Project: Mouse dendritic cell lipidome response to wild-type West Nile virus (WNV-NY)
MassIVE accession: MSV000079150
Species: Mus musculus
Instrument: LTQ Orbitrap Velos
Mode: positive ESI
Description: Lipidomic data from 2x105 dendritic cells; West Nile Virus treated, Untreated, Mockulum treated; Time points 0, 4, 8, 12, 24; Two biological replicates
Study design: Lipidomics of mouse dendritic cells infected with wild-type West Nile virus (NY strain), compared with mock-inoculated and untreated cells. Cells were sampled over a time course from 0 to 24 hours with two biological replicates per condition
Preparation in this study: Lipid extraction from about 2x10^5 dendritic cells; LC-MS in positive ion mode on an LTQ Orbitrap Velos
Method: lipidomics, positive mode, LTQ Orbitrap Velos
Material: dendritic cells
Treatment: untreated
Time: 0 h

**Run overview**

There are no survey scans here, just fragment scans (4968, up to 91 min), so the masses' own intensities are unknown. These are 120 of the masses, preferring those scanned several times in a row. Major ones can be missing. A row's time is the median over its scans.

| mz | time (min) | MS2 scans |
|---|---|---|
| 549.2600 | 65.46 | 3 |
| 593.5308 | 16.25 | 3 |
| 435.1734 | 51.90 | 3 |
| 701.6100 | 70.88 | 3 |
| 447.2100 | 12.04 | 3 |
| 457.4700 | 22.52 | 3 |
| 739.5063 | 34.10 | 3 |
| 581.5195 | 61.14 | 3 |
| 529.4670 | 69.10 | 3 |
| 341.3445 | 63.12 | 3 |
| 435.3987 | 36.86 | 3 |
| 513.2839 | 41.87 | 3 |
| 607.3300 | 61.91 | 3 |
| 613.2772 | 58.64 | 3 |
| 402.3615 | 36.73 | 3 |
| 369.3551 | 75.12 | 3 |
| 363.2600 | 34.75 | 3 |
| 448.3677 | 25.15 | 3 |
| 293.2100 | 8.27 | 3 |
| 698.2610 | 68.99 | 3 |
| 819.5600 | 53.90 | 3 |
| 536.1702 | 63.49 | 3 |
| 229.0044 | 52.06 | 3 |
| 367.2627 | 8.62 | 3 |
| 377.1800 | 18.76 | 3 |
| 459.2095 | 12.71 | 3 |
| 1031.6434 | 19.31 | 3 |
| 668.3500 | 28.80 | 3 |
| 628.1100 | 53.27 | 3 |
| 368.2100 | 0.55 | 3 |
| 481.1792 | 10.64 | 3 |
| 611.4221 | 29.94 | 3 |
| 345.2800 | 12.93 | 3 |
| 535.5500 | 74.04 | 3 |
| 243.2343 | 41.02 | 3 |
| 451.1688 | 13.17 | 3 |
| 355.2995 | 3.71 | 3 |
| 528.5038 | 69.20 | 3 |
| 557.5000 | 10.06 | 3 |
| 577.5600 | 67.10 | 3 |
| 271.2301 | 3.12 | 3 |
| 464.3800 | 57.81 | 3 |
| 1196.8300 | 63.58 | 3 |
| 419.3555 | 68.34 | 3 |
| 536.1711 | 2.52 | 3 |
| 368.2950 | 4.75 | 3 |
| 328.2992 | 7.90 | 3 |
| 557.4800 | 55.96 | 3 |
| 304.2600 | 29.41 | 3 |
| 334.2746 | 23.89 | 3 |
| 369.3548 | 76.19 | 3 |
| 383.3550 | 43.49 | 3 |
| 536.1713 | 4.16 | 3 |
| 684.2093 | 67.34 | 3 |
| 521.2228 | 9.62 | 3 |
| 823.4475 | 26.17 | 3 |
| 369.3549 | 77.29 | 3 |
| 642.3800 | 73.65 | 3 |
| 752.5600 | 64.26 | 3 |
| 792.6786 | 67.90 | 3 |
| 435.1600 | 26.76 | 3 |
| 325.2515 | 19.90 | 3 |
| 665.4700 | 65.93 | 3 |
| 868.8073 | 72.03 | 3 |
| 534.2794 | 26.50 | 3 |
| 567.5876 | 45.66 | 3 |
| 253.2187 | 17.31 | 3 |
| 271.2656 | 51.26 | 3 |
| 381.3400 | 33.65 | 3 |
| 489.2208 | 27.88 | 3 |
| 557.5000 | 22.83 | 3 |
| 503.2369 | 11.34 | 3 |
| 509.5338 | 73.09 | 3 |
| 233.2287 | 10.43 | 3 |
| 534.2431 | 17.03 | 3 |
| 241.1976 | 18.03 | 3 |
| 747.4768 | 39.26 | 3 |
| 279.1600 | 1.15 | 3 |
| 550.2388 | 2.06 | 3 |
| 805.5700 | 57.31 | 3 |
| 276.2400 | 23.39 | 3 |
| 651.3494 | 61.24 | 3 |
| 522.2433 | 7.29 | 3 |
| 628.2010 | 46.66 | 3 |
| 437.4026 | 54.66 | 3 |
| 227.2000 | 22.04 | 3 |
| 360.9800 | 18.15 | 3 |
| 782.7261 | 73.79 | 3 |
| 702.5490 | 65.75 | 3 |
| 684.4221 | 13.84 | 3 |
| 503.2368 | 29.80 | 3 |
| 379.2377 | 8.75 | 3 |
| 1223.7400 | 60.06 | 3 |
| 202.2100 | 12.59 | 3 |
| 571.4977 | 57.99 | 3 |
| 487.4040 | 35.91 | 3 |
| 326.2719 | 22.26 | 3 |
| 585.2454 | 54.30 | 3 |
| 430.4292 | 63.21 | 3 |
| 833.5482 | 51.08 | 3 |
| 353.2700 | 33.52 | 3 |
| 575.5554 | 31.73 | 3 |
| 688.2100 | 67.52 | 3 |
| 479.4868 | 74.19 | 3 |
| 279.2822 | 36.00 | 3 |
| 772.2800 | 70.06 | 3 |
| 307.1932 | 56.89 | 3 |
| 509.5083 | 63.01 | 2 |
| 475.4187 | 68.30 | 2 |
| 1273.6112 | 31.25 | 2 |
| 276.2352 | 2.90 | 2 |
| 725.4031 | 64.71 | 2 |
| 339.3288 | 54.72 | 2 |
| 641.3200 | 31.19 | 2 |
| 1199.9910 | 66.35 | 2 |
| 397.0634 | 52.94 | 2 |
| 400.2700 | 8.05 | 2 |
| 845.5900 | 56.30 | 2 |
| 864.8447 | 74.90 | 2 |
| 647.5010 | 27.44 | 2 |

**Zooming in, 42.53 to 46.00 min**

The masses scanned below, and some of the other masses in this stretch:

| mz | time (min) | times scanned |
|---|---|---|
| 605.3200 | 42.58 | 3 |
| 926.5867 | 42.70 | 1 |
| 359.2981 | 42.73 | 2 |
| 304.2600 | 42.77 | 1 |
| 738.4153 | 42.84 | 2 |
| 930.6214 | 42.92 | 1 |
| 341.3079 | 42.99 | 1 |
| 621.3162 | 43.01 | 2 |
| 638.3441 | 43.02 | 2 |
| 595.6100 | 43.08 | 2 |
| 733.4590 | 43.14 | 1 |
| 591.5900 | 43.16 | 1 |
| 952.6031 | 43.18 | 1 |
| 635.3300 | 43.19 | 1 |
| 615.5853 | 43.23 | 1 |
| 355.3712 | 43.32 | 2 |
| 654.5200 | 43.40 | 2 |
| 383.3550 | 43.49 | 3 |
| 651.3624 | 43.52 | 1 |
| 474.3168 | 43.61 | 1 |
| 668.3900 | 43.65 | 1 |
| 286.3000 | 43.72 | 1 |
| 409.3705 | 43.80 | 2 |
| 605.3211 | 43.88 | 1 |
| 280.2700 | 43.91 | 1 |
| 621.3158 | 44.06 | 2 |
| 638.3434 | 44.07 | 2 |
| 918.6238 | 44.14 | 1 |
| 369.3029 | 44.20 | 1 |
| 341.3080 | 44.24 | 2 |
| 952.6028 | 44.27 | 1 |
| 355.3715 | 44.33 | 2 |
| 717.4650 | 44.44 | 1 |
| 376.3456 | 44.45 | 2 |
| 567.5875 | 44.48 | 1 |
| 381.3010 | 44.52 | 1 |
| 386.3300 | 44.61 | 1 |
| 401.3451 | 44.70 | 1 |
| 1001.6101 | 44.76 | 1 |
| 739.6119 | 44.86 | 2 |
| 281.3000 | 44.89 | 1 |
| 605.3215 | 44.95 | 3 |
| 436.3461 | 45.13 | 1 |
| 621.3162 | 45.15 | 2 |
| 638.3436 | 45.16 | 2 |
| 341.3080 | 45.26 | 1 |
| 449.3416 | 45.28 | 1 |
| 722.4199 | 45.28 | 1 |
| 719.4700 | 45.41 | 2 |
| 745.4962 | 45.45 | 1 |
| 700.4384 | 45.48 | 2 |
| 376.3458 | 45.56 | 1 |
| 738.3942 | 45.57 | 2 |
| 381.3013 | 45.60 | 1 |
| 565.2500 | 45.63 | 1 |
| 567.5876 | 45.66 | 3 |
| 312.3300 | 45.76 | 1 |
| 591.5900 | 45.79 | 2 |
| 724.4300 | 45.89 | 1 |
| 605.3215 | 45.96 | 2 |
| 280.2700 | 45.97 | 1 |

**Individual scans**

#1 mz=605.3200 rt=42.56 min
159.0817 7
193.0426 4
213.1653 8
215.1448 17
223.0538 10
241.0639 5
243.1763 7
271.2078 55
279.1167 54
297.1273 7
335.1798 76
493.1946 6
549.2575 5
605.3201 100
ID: Formula C33H50O6P2, ion [M+H]+. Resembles Bis (2,4-di-tert-butylphenyl) pentaerythritol diphosphite (CC(C)(C)c1ccc(OP2OCC3(COP(Oc4ccc(C(C)(C)C)cc4C(C)(C)C)OC3)CO2)c(C(C)(C)C)c1) but not peak for peak; possibly an isomer.
Annotated peaks: 159.0817 C11H11O+; 213.1653 C16H21+; 215.1448 C15H19O+; 223.0538 C11H12O3P+; 243.1763 C17H23O+; 271.2078 C19H27O+; 279.1167 C15H20O3P+; 335.1798 C19H28O3P+; 605.3201 C33H51O6P2+ precursor

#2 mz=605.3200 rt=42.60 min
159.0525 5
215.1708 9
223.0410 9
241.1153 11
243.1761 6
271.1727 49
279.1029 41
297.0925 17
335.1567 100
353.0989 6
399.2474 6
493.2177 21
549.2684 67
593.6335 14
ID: [M+H]+ of C33H50O6P2, probably Bis (2,4-di-tert-butylphenyl) pentaerythritol diphosphite, CC(C)(C)c1ccc(OP2OCC3(CO2)COP(Oc2ccc(C(C)(C)C)cc2C(C)(C)C)OC3)c(C(C)(C)C)c1. Likely class: Benzene and substituted derivatives. A better scan would help confirm this.
Structure candidates for C33H50O6P2 [M+H]+, most likely first: Bis (2,4-di-tert-butylphenyl) pentaerythritol diphosphite, CC(C)(C)c1ccc(OP2OCC3(CO2)COP(Oc2ccc(C(C)(C)C)cc2C(C)(C)C)OC3)c(C(C)(C)C)c1, p=0.73; none of these, p=0.27
Annotated peaks: 243.1761 C17H23O+; 271.1727 C18H23O2+; 279.1029 C18H15O3+; 335.1567 C15H29O4P2+

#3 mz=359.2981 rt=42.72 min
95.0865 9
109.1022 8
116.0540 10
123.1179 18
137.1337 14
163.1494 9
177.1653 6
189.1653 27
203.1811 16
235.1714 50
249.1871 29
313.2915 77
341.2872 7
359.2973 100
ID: Composition C24H39O2+; not identified further.
Annotated peaks: 95.0865 C7H11+; 109.1022 C8H13+; 123.1179 C9H15+; 137.1337 C10H17+; 163.1494 C12H19+; 177.1653 C13H21+; 189.1653 C14H21+; 203.1811 C15H23+; 235.1714 C15H23O2+; 249.1871 C16H25O2+; 313.2915 C23H37+; 341.2872 C24H37O+; 359.2973 C24H39O2+ precursor

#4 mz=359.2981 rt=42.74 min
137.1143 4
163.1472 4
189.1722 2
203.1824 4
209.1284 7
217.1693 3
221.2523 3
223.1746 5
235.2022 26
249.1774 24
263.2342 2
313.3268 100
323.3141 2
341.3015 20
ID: Composition C24H39O2+; not identified further. A better scan would help confirm this. Some main peaks are unassigned, so the spectrum may be mixed.

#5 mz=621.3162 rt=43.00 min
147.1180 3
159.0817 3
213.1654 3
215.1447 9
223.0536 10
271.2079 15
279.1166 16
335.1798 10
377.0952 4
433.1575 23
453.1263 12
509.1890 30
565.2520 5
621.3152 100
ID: Likely formula C33H50O7P2 ([M+H]+, ion C33H51O7P2+). Likely class: Benzene and substituted derivatives.
Annotated peaks: 147.1180 C11H15+; 159.0817 C11H11O+; 213.1654 C16H21+; 215.1447 C15H19O+; 223.0536 C11H12O3P+; 271.2079 C19H27O+; 279.1166 C15H20O3P+; 335.1798 C19H28O3P+; 377.0952 C15H23O7P2+; 433.1575 C19H31O7P2+; 453.1263 C21H27O7P2+; 509.1890 C25H35O7P2+; 565.2520 C29H43O7P2+; 621.3152 C33H51O7P2+ precursor

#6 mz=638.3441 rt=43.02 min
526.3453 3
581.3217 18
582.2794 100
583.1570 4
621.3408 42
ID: Best ion formula, uncertain: C33H54NO7P2+. This ion alone may not settle the call.
Annotated peaks: 581.3217 C31H51O6P2+; 582.2794 C29H46NO7P2+; 621.3408 C33H53NO6P2+•

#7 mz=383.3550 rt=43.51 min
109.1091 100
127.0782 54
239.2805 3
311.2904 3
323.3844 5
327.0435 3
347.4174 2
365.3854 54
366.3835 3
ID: Composition C24H47O3+; not identified further. A better scan would help confirm this. Some main peaks are unassigned, so the spectrum may be mixed.

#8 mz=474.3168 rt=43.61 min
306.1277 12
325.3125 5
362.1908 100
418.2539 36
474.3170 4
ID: Best ion formula, uncertain: C28H45NO3P+. Likely class: Benzene and substituted derivatives.
Structure candidates for C28H44NO3P [M+H]+, most likely first: CC(C)(C)c1ccc(OP(N)(=O)Oc2ccc(C(C)(C)C)cc2C(C)(C)C)c(C(C)(C)C)c1 (in silico), p=0.18; none of these, p=0.82
Annotated peaks: 306.1277 C16H21NO3P+; 362.1908 C20H29NO3P+; 418.2539 C24H37NO3P+; 474.3170 C28H45NO3P+ precursor

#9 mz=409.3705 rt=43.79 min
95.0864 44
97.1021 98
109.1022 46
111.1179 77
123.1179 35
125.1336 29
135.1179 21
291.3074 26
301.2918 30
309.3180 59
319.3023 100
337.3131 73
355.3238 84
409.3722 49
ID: Composition C26H49O3+; not identified further.
Annotated peaks: 95.0864 C7H11+; 97.1021 C7H13+; 109.1022 C8H13+; 111.1179 C8H15+; 123.1179 C9H15+; 125.1336 C9H17+; 135.1179 C10H15+; 291.3074 C21H39+; 309.3180 C21H41O+; 319.3023 C22H39O+; 337.3131 C22H41O2+; 355.3238 C22H43O3+; 409.3722 C26H49O3+ precursor

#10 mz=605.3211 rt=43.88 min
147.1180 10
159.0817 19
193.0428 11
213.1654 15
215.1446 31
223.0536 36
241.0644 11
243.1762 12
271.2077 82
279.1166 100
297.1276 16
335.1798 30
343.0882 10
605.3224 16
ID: C33H50O6P2, [M+H]+: Bis (2,4-di-tert-butylphenyl) pentaerythritol diphosphite or an isomer (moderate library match). CC(C)(C)c1ccc(OP2OCC3(CO2)COP(Oc2ccc(C(C)(C)C)cc2C(C)(C)C)OC3)c(C(C)(C)C)c1.
Annotated peaks: 159.0817 C11H11O+; 213.1654 C16H21+; 215.1446 C15H19O+; 223.0536 C11H12O3P+; 243.1762 C17H23O+; 271.2077 C19H27O+; 279.1166 C15H20O3P+; 335.1798 C19H28O3P+; 605.3224 C33H51O6P2+ precursor

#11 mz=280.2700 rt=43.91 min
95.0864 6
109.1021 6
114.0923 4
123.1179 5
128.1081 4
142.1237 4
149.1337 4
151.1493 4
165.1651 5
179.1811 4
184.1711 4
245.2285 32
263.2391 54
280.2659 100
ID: No annotation.

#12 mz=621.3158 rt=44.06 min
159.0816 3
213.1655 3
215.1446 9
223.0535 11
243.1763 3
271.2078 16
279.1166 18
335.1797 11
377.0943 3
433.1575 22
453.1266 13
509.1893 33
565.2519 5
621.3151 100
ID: Likely formula C33H50O7P2 ([M+H]+, ion C33H51O7P2+).
Annotated peaks: 159.0816 C11H11O+; 213.1655 C16H21+; 215.1446 C15H19O+; 223.0535 C11H12O3P+; 243.1763 C17H23O+; 271.2078 C19H27O+; 279.1166 C15H20O3P+; 335.1797 C19H28O3P+; 377.0943 C15H23O7P2+; 433.1575 C19H31O7P2+; 453.1266 C21H27O7P2+; 509.1893 C25H35O7P2+; 565.2519 C29H43O7P2+; 621.3151 C33H51O7P2+ precursor

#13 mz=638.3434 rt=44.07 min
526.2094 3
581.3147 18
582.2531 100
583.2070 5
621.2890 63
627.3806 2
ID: Best ion formula, uncertain: C33H54NO7P2+. This ion alone may not settle the call. Some main peaks are unassigned, so the spectrum may be mixed.

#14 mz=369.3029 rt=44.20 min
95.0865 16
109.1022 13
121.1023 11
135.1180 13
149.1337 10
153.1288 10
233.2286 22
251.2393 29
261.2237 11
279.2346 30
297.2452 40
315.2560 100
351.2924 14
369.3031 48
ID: Composition C22H41O4+; not identified further.
Structure candidates, most likely first: 1,6-dioxacyclotetracosane-7,24-dione, O=C1CCCCCCCCCCCCCCCCC(=O)OCCCCO1 as [M+H]+, p=0.13; O=C(O)CCCCCCCCCCCCCCCCC(=O)OCCCCO as [M+H-H2O]+ (in silico), p=0.04; none of these, p=0.83
Annotated peaks: 95.0865 C7H11+; 109.1022 C8H13+; 121.1023 C9H13+; 135.1180 C10H15+; 149.1337 C11H17+; 153.1288 C10H17O+; 233.2286 C17H29+; 251.2393 C17H31O+; 279.2346 C18H31O2+; 297.2452 C18H33O3+; 315.2560 C18H35O4+; 351.2924 C22H39O3+; 369.3031 C22H41O4+ precursor

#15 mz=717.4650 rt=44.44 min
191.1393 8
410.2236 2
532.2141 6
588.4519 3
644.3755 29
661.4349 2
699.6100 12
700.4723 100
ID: Best ion formula, uncertain: C42H61N4O6+. This ion alone may not settle the call. Some main peaks are unassigned, so the spectrum may be mixed.

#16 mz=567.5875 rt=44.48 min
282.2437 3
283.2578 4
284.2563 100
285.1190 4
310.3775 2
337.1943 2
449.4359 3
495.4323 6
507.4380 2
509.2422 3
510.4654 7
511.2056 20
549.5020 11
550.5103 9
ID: Best ion formula, uncertain: C36H75N2O2+.

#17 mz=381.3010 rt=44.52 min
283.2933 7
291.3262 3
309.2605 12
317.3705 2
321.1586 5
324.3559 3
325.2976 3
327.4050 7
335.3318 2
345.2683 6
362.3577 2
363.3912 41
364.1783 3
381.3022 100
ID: Best ion formula, uncertain: C21H42NaO4+. This ion alone may not settle the call.

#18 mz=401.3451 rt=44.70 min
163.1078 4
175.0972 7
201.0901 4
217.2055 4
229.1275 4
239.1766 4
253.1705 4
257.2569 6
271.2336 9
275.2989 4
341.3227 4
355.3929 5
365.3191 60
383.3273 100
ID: Likely formula C27H44O2 ([M+H]+, ion C27H45O2+).

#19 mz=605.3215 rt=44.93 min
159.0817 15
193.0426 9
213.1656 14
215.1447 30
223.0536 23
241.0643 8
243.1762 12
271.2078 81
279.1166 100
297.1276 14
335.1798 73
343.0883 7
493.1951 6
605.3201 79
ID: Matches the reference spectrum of Bis (2,4-di-tert-butylphenyl) pentaerythritol diphosphite. Formula C33H50O6P2, ion [M+H]+, structure CC(C)(C)c1ccc(OP2OCC3(CO2)COP(Oc2ccc(C(C)(C)C)cc2C(C)(C)C)OC3)c(C(C)(C)C)c1.
Annotated peaks: 159.0817 C11H11O+; 213.1656 C16H21+; 215.1447 C15H19O+; 223.0536 C11H12O3P+; 243.1762 C17H23O+; 271.2078 C19H27O+; 279.1166 C15H20O3P+; 335.1798 C19H28O3P+; 605.3201 C33H51O6P2+ precursor

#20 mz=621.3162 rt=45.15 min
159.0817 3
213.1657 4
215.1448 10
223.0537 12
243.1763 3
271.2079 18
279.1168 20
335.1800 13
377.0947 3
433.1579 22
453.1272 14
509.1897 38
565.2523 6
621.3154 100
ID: Likely formula C33H50O7P2 ([M+H]+, ion C33H51O7P2+). Likely class: Benzene and substituted derivatives.
Annotated peaks: 159.0817 C11H11O+; 213.1657 C16H21+; 215.1448 C15H19O+; 223.0537 C11H12O3P+; 243.1763 C17H23O+; 271.2079 C19H27O+; 279.1168 C15H20O3P+; 335.1800 C19H28O3P+; 377.0947 C15H23O7P2+; 433.1579 C19H31O7P2+; 453.1272 C21H27O7P2+; 509.1897 C25H35O7P2+; 565.2523 C29H43O7P2+; 621.3154 C33H51O7P2+ precursor

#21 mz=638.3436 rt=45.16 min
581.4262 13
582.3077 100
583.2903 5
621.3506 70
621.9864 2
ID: Best ion formula, uncertain: C33H54NO7P2+. This ion alone may not settle the call.

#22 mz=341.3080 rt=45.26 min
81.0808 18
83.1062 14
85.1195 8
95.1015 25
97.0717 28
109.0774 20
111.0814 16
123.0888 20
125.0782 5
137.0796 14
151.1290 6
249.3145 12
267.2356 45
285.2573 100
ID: Best ion formula, uncertain: C21H41O3+. Some main peaks are unassigned, so the spectrum may be mixed.

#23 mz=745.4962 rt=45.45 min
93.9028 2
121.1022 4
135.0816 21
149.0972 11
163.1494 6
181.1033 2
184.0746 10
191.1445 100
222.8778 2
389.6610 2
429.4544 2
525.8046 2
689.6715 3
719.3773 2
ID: Tentative formulas, best first: C43H69O10+ 0.57. The first would be C43H68O10 as [M+H]+. If C43H69O10+: peaks explained: 191.1445 C13H19O+, 163.1494 C12H19+, 149.0972 C10H13O+, 135.0816 C9H11O+.

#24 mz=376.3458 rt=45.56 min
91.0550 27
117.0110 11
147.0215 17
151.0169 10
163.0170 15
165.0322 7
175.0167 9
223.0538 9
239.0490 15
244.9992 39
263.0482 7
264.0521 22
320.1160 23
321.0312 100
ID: Fragments with one fitting formula: 91.0550 C7H7+. Commonly read as 91.0550 (benzyl or tropylium), though other structures fit.

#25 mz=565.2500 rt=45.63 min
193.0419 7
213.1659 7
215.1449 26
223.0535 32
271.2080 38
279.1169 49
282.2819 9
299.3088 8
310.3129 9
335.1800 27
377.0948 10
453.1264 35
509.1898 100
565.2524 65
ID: Best ion formula, uncertain: C29H43O7P2+.
Annotated peaks: 213.1659 C16H21+; 215.1449 C15H19O+; 223.0535 C11H12O3P+; 271.2080 C19H27O+; 279.1169 C15H20O3P+; 335.1800 C19H28O3P+; 377.0948 C15H23O7P2+; 453.1264 C21H27O7P2+; 509.1898 C25H35O7P2+; 565.2524 C29H43O7P2+ precursor

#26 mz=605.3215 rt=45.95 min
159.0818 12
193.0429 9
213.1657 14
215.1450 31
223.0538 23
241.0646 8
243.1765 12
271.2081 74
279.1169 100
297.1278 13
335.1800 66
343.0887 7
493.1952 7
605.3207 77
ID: C33H50O6P2, seen as [M+H]+. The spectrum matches Bis (2,4-di-tert-butylphenyl) pentaerythritol diphosphite, CC(C)(C)c1ccc(OP2OCC3(CO2)COP(Oc2ccc(C(C)(C)C)cc2C(C)(C)C)OC3)c(C(C)(C)C)c1 (MSI level 2).
Annotated peaks: 159.0818 C11H11O+; 213.1657 C16H21+; 215.1450 C15H19O+; 223.0538 C11H12O3P+; 243.1765 C17H23O+; 271.2081 C19H27O+; 279.1169 C15H20O3P+; 335.1800 C19H28O3P+; 605.3207 C33H51O6P2+ precursor

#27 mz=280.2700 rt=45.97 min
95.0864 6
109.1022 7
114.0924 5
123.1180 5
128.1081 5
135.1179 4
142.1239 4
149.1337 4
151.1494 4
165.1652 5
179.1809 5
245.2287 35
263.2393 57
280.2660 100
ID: Not annotated.

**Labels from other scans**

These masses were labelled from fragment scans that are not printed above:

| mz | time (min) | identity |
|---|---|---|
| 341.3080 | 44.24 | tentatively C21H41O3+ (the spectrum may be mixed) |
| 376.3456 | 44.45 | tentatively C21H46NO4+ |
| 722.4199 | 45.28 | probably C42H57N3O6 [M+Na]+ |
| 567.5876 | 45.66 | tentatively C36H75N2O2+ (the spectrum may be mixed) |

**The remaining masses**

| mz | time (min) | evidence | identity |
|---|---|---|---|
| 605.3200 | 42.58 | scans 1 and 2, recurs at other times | likely Bis (2,4-di-tert-butylphenyl) pentaerythritol diphosphite, C33H50O6P2 [M+H]+, usually a lab contaminant (perhaps background, or a peak's tail) |
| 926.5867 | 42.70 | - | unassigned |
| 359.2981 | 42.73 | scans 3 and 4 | C24H39O2+ |
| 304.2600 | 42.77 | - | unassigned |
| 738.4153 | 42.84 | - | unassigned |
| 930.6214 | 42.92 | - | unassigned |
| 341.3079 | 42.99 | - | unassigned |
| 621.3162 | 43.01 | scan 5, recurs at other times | probably C33H50O7P2 [M+H]+ (perhaps background, or a peak's tail) |
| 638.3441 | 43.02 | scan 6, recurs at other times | tentatively C33H54NO7P2+ (perhaps background, or a peak's tail) |
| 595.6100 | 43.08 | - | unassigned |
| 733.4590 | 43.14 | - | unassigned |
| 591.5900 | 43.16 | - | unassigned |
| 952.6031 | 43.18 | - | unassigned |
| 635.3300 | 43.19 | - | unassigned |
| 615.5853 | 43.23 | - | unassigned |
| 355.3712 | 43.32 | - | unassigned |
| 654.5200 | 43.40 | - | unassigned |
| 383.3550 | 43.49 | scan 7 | probably C24H47O3+ (the spectrum may be mixed) |
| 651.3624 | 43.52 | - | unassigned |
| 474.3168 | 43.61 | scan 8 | tentatively C28H45NO3P+ |
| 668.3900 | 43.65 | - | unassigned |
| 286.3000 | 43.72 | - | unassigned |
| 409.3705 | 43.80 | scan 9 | C26H49O3+ |
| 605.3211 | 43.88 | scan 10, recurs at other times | tentatively Bis (2,4-di-tert-butylphenyl) pentaerythritol diphosphite or an isomer, C33H50O6P2 [M+H]+, usually a lab contaminant (perhaps background, or a peak's tail) |
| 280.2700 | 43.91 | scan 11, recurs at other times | unassigned (perhaps background, or a peak's tail) |
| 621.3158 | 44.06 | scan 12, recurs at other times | probably C33H50O7P2 [M+H]+ (perhaps background, or a peak's tail) |
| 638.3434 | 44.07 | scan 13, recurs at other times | tentatively C33H54NO7P2+ (the spectrum may be mixed) (perhaps background, or a peak's tail) |
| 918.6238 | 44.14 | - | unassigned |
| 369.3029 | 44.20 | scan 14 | C22H41O4+ |
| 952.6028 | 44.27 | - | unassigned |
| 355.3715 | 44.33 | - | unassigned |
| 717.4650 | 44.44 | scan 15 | tentatively C42H61N4O6+ (the spectrum may be mixed) |
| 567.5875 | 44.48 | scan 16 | tentatively C36H75N2O2+ |
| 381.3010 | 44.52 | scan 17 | tentatively C21H42NaO4+ |
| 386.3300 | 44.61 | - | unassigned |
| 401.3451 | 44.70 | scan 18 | probably C27H44O2 [M+H]+ |
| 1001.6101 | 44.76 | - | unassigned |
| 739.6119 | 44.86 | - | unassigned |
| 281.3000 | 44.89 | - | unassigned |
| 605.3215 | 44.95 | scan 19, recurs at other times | putatively Bis (2,4-di-tert-butylphenyl) pentaerythritol diphosphite, C33H50O6P2 [M+H]+, usually a lab contaminant (perhaps background, or a peak's tail) |
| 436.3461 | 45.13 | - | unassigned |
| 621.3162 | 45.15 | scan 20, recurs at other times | probably C33H50O7P2 [M+H]+ (perhaps background, or a peak's tail) |
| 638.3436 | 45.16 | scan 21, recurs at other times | tentatively C33H54NO7P2+ (perhaps background, or a peak's tail) |
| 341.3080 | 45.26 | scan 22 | tentatively C21H41O3+ (the spectrum may be mixed) |
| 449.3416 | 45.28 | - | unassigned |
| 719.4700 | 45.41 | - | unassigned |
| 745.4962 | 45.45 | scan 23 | unassigned |
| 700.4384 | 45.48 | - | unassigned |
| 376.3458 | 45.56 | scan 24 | unassigned |
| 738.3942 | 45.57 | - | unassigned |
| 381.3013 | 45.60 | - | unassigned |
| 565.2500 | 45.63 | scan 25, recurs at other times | tentatively C29H43O7P2+ (perhaps background, or a peak's tail) |
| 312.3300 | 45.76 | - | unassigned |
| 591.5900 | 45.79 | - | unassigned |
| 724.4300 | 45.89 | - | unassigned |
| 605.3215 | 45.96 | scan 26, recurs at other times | putatively Bis (2,4-di-tert-butylphenyl) pentaerythritol diphosphite, C33H50O6P2 [M+H]+, usually a lab contaminant (perhaps background, or a peak's tail) |
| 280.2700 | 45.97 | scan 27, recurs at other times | unassigned (perhaps background, or a peak's tail) |